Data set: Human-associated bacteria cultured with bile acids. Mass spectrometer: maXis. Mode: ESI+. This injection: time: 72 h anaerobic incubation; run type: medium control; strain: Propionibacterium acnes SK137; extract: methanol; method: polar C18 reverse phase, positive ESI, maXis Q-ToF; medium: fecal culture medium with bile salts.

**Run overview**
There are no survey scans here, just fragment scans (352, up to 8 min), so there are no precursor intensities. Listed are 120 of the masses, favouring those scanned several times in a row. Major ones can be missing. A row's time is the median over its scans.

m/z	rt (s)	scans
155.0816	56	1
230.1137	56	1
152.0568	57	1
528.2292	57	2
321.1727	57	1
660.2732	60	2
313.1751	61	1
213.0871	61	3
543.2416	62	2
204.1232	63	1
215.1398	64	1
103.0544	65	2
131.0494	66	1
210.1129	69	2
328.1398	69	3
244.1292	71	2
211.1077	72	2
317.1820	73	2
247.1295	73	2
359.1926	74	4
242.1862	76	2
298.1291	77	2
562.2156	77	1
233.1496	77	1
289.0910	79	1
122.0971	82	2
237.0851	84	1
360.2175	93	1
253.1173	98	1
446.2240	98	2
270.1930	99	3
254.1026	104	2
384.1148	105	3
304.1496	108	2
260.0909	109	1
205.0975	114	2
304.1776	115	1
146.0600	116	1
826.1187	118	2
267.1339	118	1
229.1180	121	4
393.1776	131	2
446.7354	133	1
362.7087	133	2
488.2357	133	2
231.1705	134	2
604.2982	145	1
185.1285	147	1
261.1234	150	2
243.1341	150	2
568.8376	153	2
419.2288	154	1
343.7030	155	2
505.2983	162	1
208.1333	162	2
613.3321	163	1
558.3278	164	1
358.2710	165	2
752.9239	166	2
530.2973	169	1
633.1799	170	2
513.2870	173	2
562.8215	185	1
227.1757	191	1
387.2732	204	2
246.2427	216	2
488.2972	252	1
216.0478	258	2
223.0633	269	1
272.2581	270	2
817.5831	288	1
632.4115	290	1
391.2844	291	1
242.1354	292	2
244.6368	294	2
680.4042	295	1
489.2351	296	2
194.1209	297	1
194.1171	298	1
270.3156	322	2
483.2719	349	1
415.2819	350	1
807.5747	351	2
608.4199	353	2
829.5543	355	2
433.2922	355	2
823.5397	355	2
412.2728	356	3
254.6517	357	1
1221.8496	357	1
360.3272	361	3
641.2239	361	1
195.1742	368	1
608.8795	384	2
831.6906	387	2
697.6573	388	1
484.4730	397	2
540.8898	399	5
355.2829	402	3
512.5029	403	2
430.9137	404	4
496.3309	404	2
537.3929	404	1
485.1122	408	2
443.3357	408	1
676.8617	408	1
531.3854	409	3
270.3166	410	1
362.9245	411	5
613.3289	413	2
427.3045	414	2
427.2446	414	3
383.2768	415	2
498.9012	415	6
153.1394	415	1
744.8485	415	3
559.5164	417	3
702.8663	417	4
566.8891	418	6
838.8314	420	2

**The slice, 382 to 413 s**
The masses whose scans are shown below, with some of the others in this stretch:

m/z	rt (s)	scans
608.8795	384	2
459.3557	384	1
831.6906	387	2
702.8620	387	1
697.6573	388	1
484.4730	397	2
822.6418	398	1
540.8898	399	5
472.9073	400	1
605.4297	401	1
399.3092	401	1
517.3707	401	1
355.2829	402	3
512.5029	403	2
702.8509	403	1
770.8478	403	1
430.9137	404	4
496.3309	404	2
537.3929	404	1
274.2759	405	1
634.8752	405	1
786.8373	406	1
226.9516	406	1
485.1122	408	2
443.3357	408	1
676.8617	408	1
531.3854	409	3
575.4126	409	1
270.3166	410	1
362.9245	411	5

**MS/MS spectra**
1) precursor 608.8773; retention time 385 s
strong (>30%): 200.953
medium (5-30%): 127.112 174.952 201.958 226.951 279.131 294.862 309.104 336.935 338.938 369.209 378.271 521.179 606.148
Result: Reads as inorganic or metal-containing ion. This scan alone may not settle the call.

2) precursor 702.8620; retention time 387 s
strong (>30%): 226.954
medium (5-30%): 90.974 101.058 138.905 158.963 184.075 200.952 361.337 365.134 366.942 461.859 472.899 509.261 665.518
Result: Reads as salt cluster ion. This scan alone may not settle the call.

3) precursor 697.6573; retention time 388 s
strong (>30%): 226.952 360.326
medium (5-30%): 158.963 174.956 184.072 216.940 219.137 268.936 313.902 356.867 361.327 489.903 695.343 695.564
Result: Ion formula C44H86N2NaO2+; adduct and structure open. This scan alone may not settle the call.
Peak formulas, by exact mass:
m/z 219.137 C14H19O2+
m/z 360.326 C24H42NO+

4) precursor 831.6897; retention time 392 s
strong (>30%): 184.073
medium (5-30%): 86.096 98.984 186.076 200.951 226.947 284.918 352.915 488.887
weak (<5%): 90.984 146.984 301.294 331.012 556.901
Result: Tentative composition C47H96N2O7P+.
Peak formulas, by exact mass:
m/z 86.096 C5H12N+
m/z 98.984 H4O4P+
m/z 146.984 C4H4O4P+
m/z 184.073 C5H15NO4P+

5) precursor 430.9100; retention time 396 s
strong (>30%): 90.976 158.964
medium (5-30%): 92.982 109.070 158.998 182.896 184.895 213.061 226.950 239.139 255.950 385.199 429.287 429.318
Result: Reads as salt cluster ion. This scan alone may not settle the call.

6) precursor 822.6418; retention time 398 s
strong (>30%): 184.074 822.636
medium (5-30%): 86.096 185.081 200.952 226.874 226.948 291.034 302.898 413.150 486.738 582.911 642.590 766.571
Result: [M+H]+ of PC O-40:5, C48H88NO7P (rule-based lipid annotation).
Peak formulas, by exact mass:
m/z 86.096 C5H12N+
m/z 184.074 C5H15NO4P+
m/z 185.081 C9H13O4+
m/z 766.571 C44H81NO7P+ (C4H8 lost)
m/z 822.636 C48H89NO7P+ (precursor)

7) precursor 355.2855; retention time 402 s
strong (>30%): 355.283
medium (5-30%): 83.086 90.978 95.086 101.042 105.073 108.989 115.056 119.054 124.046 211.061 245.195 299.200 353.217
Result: Tentative composition C21H39O4+. This scan alone may not settle the call.

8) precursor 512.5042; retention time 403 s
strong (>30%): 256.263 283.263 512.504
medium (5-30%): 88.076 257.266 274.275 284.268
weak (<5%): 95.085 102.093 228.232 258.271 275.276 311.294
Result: Ion formula C32H66NO3+; adduct and structure open.
Peak formulas, by exact mass:
m/z 88.076 C4H10NO+
m/z 256.263 C16H34NO+
m/z 274.275 C16H36NO2+
m/z 283.263 C18H35O2+
m/z 512.504 C32H66NO3+ (precursor)

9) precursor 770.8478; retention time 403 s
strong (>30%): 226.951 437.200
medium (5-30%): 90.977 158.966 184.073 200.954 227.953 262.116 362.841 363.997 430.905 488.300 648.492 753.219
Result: Reads as salt cluster ion. This scan alone may not settle the call.

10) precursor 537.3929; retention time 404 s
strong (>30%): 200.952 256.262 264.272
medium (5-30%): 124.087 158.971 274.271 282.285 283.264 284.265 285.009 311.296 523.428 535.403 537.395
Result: No formula scored well. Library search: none.

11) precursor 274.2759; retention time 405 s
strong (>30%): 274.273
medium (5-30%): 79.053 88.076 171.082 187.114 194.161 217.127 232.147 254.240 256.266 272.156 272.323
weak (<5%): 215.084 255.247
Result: Ion formula C16H36NO2+; adduct and structure open. This scan alone may not settle the call.

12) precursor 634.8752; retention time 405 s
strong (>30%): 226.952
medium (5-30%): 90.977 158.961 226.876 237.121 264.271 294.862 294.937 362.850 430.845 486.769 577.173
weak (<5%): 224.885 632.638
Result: Reads as salt cluster ion.

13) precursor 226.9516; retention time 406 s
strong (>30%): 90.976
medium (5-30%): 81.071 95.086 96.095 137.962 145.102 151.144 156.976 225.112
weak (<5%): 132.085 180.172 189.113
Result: Reads as salt cluster ion. This scan alone may not settle the call.

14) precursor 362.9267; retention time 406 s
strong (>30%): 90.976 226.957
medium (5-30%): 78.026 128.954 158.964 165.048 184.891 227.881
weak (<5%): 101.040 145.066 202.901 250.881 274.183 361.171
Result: Reads as salt cluster ion.

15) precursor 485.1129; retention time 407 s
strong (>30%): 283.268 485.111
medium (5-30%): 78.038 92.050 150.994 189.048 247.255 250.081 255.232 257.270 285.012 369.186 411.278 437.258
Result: Tentative composition C23H21F3N2NaO3S+. This ion alone may not settle the call.

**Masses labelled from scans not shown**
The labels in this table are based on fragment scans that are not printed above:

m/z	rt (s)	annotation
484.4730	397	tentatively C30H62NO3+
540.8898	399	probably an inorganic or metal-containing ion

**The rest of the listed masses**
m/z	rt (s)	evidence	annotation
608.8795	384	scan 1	probably an inorganic or metal-containing ion
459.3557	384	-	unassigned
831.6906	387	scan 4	tentatively C47H96N2O7P+
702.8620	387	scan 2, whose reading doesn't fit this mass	unassigned
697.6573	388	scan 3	probably C44H86N2NaO2+
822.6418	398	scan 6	PC O-40:5, C48H88NO7P [M+H]+
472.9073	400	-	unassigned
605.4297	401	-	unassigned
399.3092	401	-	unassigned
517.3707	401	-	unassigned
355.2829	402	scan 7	tentatively C21H39O4+
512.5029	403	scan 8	C32H66NO3+
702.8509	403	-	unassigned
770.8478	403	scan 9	probably a salt cluster ion
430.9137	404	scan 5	probably a salt cluster ion
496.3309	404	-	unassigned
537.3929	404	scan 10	unassigned
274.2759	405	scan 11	probably C16H36NO2+
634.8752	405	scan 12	probably a salt cluster ion
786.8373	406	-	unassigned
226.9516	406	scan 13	probably a salt cluster ion
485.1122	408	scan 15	tentatively C23H21F3N2NaO3S+
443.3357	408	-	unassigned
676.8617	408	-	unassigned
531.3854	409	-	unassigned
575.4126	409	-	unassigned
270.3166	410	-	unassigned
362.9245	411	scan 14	probably a salt cluster ion